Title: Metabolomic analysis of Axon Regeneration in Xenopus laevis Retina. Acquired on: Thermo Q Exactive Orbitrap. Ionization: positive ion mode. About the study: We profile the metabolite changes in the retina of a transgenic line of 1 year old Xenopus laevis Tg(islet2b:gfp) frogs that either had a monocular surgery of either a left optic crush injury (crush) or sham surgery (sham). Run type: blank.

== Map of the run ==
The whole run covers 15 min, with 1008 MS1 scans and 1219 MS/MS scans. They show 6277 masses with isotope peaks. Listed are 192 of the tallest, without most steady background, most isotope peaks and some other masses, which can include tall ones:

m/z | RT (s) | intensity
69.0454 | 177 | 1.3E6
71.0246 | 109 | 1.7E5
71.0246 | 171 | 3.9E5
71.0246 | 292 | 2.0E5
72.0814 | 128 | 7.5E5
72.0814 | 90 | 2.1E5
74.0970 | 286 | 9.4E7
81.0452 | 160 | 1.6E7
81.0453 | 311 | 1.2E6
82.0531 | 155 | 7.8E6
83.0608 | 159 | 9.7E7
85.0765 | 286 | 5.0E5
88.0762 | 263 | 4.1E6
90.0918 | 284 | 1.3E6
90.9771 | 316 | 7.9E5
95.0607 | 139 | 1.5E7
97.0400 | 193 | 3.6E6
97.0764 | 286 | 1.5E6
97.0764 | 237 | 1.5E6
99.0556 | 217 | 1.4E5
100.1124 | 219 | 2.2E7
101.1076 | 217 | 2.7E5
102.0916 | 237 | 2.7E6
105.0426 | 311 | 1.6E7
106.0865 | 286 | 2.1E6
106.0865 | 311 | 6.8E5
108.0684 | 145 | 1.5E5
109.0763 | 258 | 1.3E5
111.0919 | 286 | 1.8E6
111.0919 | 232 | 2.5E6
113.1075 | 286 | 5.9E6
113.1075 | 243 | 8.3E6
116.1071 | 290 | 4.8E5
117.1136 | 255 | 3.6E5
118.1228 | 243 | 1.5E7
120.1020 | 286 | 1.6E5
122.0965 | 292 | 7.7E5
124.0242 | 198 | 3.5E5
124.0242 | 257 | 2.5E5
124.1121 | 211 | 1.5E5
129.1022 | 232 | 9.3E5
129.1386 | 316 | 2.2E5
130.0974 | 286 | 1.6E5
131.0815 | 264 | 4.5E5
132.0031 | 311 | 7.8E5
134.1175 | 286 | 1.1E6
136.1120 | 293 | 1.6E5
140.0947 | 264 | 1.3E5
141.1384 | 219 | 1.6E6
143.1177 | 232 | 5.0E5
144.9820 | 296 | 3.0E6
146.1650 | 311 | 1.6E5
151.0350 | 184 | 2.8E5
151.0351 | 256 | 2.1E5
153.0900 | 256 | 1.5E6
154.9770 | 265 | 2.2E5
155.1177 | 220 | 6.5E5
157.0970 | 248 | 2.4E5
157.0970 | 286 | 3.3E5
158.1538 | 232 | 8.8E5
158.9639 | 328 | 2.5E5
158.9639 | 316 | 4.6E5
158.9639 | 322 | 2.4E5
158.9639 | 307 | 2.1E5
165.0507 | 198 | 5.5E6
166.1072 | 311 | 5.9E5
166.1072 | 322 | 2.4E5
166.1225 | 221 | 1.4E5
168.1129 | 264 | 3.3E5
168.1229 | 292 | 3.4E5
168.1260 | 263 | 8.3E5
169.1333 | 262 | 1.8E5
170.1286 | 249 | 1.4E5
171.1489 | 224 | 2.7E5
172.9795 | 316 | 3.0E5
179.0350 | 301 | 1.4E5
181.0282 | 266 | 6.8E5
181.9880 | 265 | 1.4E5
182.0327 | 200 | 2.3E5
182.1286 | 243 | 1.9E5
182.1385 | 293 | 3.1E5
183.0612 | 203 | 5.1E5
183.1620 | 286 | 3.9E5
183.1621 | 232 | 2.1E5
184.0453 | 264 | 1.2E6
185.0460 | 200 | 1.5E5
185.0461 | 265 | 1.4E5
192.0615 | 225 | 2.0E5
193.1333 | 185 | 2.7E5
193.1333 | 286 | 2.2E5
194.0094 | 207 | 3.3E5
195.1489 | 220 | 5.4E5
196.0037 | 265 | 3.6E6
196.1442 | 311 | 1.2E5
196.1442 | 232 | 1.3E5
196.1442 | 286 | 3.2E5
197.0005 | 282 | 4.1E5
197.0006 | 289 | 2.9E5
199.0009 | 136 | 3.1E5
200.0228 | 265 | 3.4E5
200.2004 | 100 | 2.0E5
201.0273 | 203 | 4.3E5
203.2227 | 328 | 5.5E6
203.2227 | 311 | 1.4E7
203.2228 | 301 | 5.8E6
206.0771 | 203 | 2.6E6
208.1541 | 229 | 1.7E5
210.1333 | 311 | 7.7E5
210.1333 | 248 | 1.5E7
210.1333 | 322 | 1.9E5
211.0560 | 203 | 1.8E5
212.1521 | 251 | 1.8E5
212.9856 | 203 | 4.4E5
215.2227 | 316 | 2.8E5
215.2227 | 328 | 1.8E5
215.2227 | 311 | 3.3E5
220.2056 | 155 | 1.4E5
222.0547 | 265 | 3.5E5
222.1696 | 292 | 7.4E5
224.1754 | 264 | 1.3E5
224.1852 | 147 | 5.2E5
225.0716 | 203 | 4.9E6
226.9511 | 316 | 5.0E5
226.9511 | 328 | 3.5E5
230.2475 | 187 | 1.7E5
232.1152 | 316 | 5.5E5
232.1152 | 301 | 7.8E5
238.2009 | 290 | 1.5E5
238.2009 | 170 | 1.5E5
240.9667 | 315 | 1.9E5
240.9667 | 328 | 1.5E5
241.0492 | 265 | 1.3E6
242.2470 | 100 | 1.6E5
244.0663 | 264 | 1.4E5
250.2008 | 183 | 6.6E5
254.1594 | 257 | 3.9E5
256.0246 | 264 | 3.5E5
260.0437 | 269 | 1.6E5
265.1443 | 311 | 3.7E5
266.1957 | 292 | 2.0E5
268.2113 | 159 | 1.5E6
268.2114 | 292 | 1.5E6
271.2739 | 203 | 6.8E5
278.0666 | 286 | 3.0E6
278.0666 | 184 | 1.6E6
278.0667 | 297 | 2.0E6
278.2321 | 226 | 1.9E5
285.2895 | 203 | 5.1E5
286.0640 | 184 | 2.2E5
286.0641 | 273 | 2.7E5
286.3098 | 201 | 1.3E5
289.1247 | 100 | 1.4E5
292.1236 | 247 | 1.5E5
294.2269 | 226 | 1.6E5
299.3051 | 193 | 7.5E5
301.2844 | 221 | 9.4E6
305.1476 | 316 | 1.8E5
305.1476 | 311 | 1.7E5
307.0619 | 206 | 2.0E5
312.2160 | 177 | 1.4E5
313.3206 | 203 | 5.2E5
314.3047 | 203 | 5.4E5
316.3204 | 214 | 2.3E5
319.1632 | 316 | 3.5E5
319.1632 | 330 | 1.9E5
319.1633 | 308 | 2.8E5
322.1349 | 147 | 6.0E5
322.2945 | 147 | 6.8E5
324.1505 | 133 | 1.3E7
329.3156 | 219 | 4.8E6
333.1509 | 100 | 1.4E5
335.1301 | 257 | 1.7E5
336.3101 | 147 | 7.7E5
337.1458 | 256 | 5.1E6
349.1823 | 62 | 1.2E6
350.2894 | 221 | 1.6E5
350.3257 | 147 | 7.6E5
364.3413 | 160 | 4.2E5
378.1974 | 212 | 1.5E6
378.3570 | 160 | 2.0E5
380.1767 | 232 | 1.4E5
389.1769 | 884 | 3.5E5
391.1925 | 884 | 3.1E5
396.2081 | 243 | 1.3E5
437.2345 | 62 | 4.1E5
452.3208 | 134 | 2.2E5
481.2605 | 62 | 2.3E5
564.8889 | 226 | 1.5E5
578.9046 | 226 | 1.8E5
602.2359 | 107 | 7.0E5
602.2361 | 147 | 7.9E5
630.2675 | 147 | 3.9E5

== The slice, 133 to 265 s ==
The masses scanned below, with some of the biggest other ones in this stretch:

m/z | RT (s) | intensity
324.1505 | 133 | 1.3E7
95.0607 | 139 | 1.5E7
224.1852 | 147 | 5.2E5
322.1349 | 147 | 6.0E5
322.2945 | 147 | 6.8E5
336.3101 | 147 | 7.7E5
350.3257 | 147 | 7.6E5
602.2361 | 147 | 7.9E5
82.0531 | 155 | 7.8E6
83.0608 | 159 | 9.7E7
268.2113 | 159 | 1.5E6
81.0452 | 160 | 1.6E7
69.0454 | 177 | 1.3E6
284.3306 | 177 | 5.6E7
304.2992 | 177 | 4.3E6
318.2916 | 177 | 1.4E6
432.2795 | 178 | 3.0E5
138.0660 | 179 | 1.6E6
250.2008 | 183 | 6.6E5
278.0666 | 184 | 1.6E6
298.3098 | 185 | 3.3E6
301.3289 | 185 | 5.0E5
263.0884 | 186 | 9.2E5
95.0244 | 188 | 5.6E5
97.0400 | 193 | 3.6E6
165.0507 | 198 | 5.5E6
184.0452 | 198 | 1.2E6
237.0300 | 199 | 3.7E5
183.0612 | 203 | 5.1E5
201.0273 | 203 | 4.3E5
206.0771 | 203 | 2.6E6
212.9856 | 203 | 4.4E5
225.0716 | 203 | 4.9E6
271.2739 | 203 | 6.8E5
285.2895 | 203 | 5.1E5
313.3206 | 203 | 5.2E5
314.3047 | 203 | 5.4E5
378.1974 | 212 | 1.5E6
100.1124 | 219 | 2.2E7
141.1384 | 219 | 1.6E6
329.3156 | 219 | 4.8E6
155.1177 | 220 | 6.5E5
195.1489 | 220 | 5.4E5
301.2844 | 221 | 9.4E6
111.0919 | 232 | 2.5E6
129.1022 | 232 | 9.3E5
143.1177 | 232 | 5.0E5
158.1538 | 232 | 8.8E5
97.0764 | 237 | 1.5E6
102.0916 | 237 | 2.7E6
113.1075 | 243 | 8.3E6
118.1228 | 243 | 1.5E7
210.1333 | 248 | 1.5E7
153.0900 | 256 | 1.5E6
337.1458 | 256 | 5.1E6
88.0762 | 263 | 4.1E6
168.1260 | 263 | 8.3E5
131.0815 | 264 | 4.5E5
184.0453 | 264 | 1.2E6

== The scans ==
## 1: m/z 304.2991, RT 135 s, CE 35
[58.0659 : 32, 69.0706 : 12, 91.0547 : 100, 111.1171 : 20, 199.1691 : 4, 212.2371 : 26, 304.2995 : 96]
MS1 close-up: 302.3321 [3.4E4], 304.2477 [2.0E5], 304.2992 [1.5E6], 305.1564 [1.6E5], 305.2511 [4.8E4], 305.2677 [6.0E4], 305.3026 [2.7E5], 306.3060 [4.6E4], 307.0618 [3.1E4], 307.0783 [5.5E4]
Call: Benzododecinium, CCCCCCCCCCCC[N+](C)(C)Cc1ccccc1 or a close isomer (C21H38N, [M]+). Estimated probability 0.95. Likely class: Benzene and substituted derivatives.
Annotated peaks:
  m/z 58.0659 C3H8N+
  m/z 69.0706 C5H9+
  m/z 91.0547 C7H7+
  m/z 111.1171 C8H15+ (loss of C13H23N)
  m/z 212.2371 C14H30N+ (loss of C7H8)
  m/z 304.2995 C21H38N+ precursor

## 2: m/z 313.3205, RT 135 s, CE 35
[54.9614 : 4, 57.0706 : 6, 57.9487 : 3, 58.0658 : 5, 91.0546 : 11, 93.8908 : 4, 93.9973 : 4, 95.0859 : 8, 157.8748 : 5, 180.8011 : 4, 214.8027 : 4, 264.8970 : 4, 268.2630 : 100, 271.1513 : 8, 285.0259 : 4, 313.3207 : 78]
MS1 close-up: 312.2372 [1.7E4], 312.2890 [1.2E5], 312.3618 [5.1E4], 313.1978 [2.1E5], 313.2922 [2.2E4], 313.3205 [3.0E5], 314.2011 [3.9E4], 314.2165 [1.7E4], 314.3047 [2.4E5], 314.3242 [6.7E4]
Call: Likely formula C19H40N2O ([M+H]+, ion C19H41N2O+). Estimated probability 0.82.
Annotated peaks:
  m/z 57.0706 C4H9+
  m/z 58.0658 C3H8N+
  m/z 91.0546 C7H7+
  m/z 95.0859 C7H11+
  m/z 268.2630 C17H34NO+ (loss of C2H7N)
  m/z 313.3207 C19H41N2O+ precursor
Ranked candidates for C19H40N2O [M+H]+:
  N-[3-(dimethylamino)propyl]tetradecanamide, CCCCCCCCCCCCCC(=O)NCCCN(C)C 0.13
  none of these 0.87

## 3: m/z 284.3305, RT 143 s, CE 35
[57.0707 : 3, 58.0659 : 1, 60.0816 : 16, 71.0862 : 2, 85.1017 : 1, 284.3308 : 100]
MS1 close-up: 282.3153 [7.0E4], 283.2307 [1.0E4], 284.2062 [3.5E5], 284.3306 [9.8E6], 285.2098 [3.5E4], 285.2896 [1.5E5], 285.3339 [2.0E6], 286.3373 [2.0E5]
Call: Likely formula C19H42N ([M]+, ion C19H42N+). Estimated probability 1.00. Likely class: Organonitrogen compounds.
Annotated peaks:
  m/z 57.0707 C4H9+
  m/z 58.0659 C3H8N+
  m/z 60.0816 C3H10N+
  m/z 71.0862 C5H11+
  m/z 85.1017 C6H13+ (loss of C13H29N)
  m/z 284.3308 C19H42N+ precursor
Ranked candidates for C19H42N [M]+:
  cetrimonium, CCCCCCCCCCCCCCCC[N+](C)(C)C 0.14
  none of these 0.86

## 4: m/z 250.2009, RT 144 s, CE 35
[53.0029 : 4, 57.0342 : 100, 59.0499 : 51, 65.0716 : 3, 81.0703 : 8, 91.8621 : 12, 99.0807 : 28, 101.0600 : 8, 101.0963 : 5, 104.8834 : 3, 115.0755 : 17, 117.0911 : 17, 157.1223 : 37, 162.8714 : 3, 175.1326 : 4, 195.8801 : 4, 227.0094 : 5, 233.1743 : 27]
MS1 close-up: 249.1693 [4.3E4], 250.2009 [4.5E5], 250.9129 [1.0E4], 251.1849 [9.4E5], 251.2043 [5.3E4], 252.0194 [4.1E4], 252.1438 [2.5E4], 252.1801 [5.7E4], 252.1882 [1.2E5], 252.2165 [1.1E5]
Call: Likely formula C12H24O4 ([M+NH4]+, ion C12H28NO4+). Estimated probability 0.86.
Annotated peaks:
  m/z 53.0029 C3HO+
  m/z 57.0342 C3H5O+
  m/z 59.0499 C3H7O+ (loss of C9H21NO3)
  m/z 81.0703 C6H9+
  m/z 99.0807 C6H11O+
  m/z 101.0600 C5H9O2+
  m/z 101.0963 C6H13O+ (loss of C6H15NO3)
  m/z 115.0755 C6H11O2+
  m/z 117.0911 C6H13O2+ (loss of C6H15NO2)
  m/z 157.1223 C9H17O2+
  m/z 175.1326 C9H19O3+ (loss of C3H9NO)
  m/z 233.1743 C12H25O4+ (loss of NH3)

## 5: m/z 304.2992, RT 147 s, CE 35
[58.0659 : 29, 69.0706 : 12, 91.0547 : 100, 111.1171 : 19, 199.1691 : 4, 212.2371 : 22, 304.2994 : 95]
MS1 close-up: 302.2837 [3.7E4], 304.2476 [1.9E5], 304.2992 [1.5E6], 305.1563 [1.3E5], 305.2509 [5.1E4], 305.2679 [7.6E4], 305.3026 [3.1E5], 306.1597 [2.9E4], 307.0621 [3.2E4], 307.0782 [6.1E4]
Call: Benzododecinium, CCCCCCCCCCCC[N+](C)(C)Cc1ccccc1 or a close isomer (C21H38N, [M]+). Estimated probability 0.95. Likely class: Benzene and substituted derivatives.
Annotated peaks:
  m/z 58.0659 C3H8N+
  m/z 69.0706 C5H9+
  m/z 91.0547 C7H7+
  m/z 111.1171 C8H15+ (loss of C13H23N)
  m/z 212.2371 C14H30N+ (loss of C7H8)
  m/z 304.2994 C21H38N+ precursor

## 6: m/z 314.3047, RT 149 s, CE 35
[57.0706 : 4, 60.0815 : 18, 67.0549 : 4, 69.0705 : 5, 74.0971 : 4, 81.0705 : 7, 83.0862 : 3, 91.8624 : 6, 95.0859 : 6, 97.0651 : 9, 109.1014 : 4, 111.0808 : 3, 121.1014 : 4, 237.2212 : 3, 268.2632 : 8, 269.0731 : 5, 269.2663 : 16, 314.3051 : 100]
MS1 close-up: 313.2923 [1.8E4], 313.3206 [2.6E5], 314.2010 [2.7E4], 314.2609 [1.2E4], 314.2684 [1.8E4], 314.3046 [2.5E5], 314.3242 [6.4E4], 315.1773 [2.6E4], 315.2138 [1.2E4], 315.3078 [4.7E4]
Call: Likely formula C19H40NO2 ([M]+, ion C19H40NO2+). Estimated probability 0.81.
Annotated peaks:
  m/z 57.0706 C4H9+
  m/z 60.0815 C3H10N+
  m/z 67.0549 C5H7+
  m/z 69.0705 C5H9+
  m/z 74.0971 C4H12N+
  m/z 81.0705 C6H9+
  m/z 83.0862 C6H11+
  m/z 95.0859 C7H11+
  m/z 97.0651 C6H9O+
  m/z 109.1014 C8H13+
  m/z 111.0808 C7H11O+
  m/z 121.1014 C9H13+
  m/z 237.2212 C16H29O+
  m/z 268.2632 C17H34NO+ (loss of C2H6O)
  m/z 314.3051 C19H40NO2+ precursor

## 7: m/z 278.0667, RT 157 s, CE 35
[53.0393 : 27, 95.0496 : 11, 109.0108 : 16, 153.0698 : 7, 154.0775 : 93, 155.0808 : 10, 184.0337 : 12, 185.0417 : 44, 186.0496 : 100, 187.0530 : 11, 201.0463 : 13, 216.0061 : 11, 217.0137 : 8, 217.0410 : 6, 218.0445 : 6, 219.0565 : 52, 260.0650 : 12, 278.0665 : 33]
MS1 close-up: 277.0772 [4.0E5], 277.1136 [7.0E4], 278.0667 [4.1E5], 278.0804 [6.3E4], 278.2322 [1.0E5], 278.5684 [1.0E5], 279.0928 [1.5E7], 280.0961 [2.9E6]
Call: Low-mass fragments fit 95.0496 C6H7O+, 53.0393 C4H5+. No formula scored well. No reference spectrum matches.

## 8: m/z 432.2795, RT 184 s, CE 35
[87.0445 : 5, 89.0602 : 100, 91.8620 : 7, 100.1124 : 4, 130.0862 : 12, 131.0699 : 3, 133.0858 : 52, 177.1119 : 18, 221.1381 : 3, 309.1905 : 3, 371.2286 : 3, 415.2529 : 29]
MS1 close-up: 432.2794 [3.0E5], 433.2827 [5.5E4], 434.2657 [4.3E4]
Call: [M+NH4]+ of C18H38O10, probably Nonaethylene glycol, OCCOCCOCCOCCOCCOCCOCCOCCOCCO. Estimated probability 0.86. Likely class: Organooxygen compounds.
Annotated peaks:
  m/z 87.0445 C4H7O2+
  m/z 89.0602 C4H9O2+ (piece *CCOCCO)
  m/z 133.0858 C6H13O3+ (piece *CCOCCOCCO)
  m/z 177.1119 C8H17O4+ (piece *CCOCCOCCOCCO)
  m/z 415.2529 C18H39O10+ (loss of NH3)
Ranked candidates for C18H38O10 [M+NH4]+:
  Nonaethylene glycol, OCCOCCOCCOCCOCCOCCOCCOCCOCCO 0.86
  none of these 0.14

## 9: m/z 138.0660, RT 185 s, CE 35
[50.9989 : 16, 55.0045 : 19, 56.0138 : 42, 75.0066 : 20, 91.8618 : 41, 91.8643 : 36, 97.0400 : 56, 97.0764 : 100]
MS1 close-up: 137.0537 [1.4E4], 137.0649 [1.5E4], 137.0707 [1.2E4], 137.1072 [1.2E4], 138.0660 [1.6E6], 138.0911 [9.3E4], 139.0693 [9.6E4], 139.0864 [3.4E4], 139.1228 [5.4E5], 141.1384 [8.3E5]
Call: Tentative composition C6H8N3O+. The call may need more than this one scan.

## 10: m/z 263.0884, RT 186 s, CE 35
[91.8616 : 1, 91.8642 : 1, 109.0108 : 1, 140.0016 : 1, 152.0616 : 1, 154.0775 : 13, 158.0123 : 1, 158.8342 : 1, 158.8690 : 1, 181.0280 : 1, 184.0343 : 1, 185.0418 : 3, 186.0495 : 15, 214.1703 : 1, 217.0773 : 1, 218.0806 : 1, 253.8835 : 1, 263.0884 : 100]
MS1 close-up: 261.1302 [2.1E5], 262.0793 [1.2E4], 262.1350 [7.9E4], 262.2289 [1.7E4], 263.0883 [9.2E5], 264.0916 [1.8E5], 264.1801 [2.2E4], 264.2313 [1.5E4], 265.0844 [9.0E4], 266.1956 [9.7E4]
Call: [M]+ of C18H15S; a weak lead is triphenylsulfonium, c1ccc([S+](c2ccccc2)c2ccccc2)cc1 or something close to it. Estimated probability 0.51.
Annotated peaks:
  m/z 109.0108 C6H5S+ (loss of C12H10)
  m/z 154.0775 C12H10+•
  m/z 185.0418 C12H9S+ (loss of C6H6)
  m/z 186.0495 C12H10S+•
  m/z 263.0884 C18H15S+ precursor
Ranked candidates for C18H15S [M]+:
  triphenylsulfonium, c1ccc([S+](c2ccccc2)c2ccccc2)cc1 0.48
  none of these 0.52

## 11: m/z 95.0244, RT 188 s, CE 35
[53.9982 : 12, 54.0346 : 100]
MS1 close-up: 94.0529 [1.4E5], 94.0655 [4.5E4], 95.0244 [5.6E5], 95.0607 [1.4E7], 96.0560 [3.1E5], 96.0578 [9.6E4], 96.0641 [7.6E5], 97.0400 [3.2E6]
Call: Tentative composition C4H3N2O+. May be an in-source fragment. Some main peaks are unassigned, so the spectrum may be mixed. The spectrum may be mixed.

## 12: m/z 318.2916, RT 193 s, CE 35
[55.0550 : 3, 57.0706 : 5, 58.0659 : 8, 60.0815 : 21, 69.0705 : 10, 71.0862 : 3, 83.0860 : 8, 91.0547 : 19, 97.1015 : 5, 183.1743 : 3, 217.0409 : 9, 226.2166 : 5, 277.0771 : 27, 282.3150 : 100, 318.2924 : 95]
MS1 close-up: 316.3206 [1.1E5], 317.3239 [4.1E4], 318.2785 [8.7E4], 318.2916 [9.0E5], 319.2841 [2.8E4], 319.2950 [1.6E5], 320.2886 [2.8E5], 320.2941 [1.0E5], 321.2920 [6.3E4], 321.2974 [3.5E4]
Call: Losses from the precursor: HCl to 282.3150. Low-mass fragments fit 91.0547 C7H7+, 83.0860 C6H11+, 69.0705 C5H9+, 60.0815 C3H10N+, 58.0659 C3H8N+. Tentative formulas, best first: C19H41ClN+, score 0.20. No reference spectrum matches.

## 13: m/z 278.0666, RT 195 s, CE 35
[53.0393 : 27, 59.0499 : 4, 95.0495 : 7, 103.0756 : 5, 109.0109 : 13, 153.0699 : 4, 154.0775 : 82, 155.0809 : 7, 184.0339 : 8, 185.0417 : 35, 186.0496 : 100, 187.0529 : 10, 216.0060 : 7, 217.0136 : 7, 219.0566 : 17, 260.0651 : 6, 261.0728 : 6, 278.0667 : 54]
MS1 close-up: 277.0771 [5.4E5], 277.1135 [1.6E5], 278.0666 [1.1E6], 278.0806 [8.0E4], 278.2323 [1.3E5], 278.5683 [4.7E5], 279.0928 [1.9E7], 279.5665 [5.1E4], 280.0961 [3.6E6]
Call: Reads as multiply charged ion. Another ion of the same compound would help confirm this. Estimated probability 0.90.

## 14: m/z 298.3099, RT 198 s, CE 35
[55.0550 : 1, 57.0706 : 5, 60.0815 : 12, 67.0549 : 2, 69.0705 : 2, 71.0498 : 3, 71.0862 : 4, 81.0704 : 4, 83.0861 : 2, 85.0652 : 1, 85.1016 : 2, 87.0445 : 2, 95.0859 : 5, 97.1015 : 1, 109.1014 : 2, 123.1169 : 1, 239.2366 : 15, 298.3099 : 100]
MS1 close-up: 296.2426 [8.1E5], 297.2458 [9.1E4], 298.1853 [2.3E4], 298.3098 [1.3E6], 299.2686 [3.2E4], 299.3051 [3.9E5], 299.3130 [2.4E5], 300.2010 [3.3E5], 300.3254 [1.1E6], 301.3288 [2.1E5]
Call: Likely formula C19H40NO ([M]+, ion C19H40NO+). Estimated probability 0.76.
Annotated peaks:
  m/z 55.0550 C4H7+
  m/z 57.0706 C4H9+
  m/z 60.0815 C3H10N+
  m/z 67.0549 C5H7+
  m/z 69.0705 C5H9+
  m/z 71.0498 C4H7O+
  m/z 71.0862 C5H11+
  m/z 81.0704 C6H9+
  m/z 83.0861 C6H11+
  m/z 85.0652 C5H9O+
  m/z 85.1016 C6H13+
  m/z 95.0859 C7H11+
  m/z 97.1015 C7H13+
  m/z 109.1014 C8H13+
  m/z 123.1169 C9H15+
  m/z 239.2366 C16H31O+ (loss of C3H9N)
  m/z 298.3099 C19H40NO+ precursor
Ranked candidates for C19H40NO [M]+:
  CCCCCCCCCCCCC(=O)CCC[N+](C)(C)C (in silico) 0.15
  trimethyl(5-oxohexadecyl)azanium, CCCCCCCCCCCC(=O)CCCC[N+](C)(C)C 0.05
  none of these 0.80

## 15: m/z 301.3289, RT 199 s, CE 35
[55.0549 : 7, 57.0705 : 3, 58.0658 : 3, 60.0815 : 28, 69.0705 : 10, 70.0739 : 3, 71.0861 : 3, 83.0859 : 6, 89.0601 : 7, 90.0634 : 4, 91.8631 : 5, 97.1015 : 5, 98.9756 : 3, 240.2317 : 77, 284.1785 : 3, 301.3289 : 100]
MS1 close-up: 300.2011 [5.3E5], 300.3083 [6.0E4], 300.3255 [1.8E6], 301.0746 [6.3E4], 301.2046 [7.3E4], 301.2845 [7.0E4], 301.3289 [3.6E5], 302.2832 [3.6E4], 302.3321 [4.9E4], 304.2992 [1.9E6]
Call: Low-mass fragments fit 97.1015 C7H13+, 89.0601 C4H9O2+, 83.0859 C6H11+, 69.0705 C5H9+, 60.0815 C3H10N+, 55.0549 C4H7+. No formula scored well. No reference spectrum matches.

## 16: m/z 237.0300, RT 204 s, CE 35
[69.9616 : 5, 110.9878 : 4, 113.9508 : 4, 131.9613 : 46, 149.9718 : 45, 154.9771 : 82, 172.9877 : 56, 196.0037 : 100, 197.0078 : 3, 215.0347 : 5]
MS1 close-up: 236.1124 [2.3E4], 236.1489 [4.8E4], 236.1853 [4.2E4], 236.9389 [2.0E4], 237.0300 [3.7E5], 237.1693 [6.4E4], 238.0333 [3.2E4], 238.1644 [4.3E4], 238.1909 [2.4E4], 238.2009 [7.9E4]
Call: Reads as inorganic or metal-containing ion. Estimated probability 0.80.

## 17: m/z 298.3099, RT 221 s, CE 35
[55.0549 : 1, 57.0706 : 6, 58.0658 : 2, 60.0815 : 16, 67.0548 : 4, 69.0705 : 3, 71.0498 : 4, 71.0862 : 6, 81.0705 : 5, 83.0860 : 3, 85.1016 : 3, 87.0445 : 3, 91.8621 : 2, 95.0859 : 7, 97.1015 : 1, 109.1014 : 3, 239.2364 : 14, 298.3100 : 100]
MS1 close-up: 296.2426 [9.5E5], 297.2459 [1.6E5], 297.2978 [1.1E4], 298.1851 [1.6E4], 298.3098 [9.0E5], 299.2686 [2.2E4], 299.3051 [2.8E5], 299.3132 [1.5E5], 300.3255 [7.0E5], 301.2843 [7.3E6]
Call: Likely formula C19H40NO ([M]+, ion C19H40NO+). Estimated probability 0.74.
Annotated peaks:
  m/z 55.0549 C4H7+
  m/z 57.0706 C4H9+
  m/z 58.0658 C3H8N+
  m/z 60.0815 C3H10N+
  m/z 67.0548 C5H7+
  m/z 69.0705 C5H9+
  m/z 71.0498 C4H7O+
  m/z 71.0862 C5H11+
  m/z 81.0705 C6H9+
  m/z 83.0860 C6H11+
  m/z 85.1016 C6H13+
  m/z 95.0859 C7H11+
  m/z 97.1015 C7H13+
  m/z 109.1014 C8H13+
  m/z 239.2364 C16H31O+ (loss of C3H9N)
  m/z 298.3100 C19H40NO+ precursor
Ranked candidates for C19H40NO [M]+:
  CCCCCCCCCCCCC(=O)CCC[N+](C)(C)C (in silico) 0.15
  trimethyl(5-oxohexadecyl)azanium, CCCCCCCCCCCC(=O)CCCC[N+](C)(C)C 0.05
  none of these 0.80

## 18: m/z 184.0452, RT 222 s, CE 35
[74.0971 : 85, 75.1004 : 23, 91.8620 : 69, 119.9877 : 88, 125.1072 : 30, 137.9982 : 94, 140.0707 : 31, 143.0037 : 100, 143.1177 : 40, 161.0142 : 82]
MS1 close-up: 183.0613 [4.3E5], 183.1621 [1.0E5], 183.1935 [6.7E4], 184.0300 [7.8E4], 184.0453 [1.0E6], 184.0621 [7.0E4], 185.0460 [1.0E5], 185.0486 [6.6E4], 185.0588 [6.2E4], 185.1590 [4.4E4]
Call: No formula scored well. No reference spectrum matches.

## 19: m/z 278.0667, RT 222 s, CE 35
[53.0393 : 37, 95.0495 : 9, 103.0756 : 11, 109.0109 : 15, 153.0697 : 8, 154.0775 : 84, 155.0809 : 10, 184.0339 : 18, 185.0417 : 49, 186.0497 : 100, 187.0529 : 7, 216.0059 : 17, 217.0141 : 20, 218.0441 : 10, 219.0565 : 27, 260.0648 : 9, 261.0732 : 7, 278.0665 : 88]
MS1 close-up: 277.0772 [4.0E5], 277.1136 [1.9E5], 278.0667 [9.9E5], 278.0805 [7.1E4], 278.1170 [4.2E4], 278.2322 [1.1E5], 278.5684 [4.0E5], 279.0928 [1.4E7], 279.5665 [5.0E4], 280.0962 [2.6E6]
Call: Low-mass fragments fit 53.0393 C4H5+. No formula scored well. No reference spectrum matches.

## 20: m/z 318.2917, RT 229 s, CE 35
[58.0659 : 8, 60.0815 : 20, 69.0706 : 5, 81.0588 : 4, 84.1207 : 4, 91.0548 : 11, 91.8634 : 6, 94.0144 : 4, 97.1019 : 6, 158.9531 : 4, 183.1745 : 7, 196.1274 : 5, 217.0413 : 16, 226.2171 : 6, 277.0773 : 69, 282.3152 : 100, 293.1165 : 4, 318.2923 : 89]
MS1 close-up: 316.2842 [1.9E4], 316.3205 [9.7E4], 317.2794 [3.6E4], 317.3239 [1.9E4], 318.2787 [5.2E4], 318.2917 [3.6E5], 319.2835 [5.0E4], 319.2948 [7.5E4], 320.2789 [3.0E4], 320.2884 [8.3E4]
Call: Losses from the precursor: HCl to 282.3152. Low-mass fragments fit 97.1019 C7H13+, 91.0548 C7H7+, 69.0706 C5H9+, 60.0815 C3H10N+, 58.0659 C3H8N+. No formula scored well. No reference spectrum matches.

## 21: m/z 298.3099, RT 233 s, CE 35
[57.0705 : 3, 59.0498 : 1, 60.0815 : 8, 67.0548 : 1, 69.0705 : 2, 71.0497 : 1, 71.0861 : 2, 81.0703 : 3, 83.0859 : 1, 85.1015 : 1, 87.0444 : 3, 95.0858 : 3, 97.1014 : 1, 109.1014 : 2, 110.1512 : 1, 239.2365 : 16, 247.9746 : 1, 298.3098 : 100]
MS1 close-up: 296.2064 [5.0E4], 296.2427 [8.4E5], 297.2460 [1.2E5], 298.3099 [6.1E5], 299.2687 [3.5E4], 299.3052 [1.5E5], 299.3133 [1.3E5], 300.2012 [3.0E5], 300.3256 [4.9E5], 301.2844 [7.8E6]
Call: Likely formula C19H40NO ([M]+, ion C19H40NO+). Estimated probability 0.75.
Annotated peaks:
  m/z 57.0705 C4H9+
  m/z 59.0498 C3H7O+
  m/z 60.0815 C3H10N+
  m/z 67.0548 C5H7+
  m/z 69.0705 C5H9+
  m/z 71.0497 C4H7O+
  m/z 71.0861 C5H11+
  m/z 81.0703 C6H9+
  m/z 83.0859 C6H11+
  m/z 85.1015 C6H13+
  m/z 95.0858 C7H11+
  m/z 97.1014 C7H13+
  m/z 109.1014 C8H13+
  m/z 239.2365 C16H31O+ (loss of C3H9N)
  m/z 298.3098 C19H40NO+ precursor
Ranked candidates for C19H40NO [M]+:
  CCCCCCCCCCCCC(=O)CCC[N+](C)(C)C (in silico) 0.15
  trimethyl(5-oxohexadecyl)azanium, CCCCCCCCCCCC(=O)CCCC[N+](C)(C)C 0.05
  none of these 0.80

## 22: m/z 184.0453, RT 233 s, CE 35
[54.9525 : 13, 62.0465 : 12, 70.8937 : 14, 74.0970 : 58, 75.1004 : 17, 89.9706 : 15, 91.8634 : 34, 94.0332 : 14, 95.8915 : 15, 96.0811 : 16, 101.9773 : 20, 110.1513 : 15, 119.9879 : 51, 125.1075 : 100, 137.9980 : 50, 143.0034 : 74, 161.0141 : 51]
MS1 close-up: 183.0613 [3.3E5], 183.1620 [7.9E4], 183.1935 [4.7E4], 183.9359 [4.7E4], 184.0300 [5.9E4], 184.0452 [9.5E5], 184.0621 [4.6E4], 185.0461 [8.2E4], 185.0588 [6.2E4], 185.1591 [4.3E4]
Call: No formula scored well. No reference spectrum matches.

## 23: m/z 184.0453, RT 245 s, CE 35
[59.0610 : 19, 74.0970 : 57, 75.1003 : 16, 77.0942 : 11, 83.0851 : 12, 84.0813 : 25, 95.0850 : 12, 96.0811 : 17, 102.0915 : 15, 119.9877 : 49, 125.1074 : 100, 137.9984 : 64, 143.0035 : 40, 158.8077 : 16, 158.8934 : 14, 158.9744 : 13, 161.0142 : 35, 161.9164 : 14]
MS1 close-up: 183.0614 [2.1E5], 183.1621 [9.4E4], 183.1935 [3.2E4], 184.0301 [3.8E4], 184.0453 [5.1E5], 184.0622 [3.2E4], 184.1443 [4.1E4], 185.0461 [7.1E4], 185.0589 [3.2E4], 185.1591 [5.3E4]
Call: No formula scored well. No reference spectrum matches.

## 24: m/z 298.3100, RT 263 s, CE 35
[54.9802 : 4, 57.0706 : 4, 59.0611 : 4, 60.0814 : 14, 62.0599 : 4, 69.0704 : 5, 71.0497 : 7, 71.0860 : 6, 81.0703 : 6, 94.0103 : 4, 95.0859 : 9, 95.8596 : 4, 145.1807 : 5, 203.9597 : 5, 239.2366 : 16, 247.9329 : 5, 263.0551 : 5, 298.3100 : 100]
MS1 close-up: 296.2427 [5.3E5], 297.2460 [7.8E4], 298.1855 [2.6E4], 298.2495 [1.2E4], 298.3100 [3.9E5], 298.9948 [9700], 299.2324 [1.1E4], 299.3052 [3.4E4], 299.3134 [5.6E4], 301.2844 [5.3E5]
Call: Tentative composition C19H40NO+. Estimated probability 0.80.
Annotated peaks:
  m/z 57.0706 C4H9+
  m/z 60.0814 C3H10N+
  m/z 62.0599 C2H8NO+
  m/z 69.0704 C5H9+
  m/z 71.0497 C4H7O+
  m/z 71.0860 C5H11+
  m/z 81.0703 C6H9+
  m/z 95.0859 C7H11+
  m/z 239.2366 C16H31O+ (loss of C3H9N)
  m/z 298.3100 C19H40NO+ precursor
Ranked candidates for C19H39NO [M+H]+:
  1-(propan-2-ylamino)hexadecan-4-one, CCCCCCCCCCCCC(=O)CCCNC(C)C 0.11
  none of these 0.89

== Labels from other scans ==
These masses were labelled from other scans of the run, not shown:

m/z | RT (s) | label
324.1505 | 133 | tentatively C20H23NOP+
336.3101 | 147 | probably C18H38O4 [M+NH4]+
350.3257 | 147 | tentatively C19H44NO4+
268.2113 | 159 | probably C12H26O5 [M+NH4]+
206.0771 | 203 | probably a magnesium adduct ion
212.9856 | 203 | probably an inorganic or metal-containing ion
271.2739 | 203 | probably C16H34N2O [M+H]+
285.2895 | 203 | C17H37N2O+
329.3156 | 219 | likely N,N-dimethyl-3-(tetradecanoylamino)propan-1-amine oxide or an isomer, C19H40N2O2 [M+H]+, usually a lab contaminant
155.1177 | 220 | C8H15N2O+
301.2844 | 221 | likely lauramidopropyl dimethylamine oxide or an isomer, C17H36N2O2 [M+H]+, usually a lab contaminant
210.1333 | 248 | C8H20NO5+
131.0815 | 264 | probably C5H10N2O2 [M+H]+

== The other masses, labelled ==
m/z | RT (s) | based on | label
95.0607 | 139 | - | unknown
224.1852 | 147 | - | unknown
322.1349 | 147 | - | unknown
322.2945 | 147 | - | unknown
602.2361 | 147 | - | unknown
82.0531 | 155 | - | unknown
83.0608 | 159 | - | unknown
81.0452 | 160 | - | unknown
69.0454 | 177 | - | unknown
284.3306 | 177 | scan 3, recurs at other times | probably C19H42N [M]+ (perhaps background, or a peak's tail)
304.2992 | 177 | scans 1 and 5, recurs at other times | Benzododecinium or an isomer, C21H38N [M]+, usually a lab contaminant (perhaps background, or a peak's tail)
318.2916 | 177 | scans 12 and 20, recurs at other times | unknown (perhaps background, or a peak's tail)
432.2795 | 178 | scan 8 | likely Nonaethylene glycol, C18H38O10 [M+NH4]+, usually a lab contaminant
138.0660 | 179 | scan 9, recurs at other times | tentatively C6H8N3O+ (perhaps background, or a peak's tail)
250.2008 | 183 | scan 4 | probably C12H24O4 [M+NH4]+
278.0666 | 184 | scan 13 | probably a multiply charged ion
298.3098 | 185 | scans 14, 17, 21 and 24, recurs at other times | probably C19H40NO [M]+ (perhaps background, or a peak's tail)
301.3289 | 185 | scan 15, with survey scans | probably an isotope peak of 300.3255
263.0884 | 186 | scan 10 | tentatively triphenylsulfonium or an isomer, C18H15S [M]+
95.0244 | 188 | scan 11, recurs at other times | tentatively C4H3N2O+ (the spectrum may be mixed) (perhaps background, or a peak's tail)
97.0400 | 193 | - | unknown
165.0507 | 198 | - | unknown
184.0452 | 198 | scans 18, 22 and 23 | unknown
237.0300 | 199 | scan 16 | probably an inorganic or metal-containing ion
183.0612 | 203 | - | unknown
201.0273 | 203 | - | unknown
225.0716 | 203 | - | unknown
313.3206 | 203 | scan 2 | probably C19H40N2O [M+H]+
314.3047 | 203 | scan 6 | probably C19H40NO2 [M]+
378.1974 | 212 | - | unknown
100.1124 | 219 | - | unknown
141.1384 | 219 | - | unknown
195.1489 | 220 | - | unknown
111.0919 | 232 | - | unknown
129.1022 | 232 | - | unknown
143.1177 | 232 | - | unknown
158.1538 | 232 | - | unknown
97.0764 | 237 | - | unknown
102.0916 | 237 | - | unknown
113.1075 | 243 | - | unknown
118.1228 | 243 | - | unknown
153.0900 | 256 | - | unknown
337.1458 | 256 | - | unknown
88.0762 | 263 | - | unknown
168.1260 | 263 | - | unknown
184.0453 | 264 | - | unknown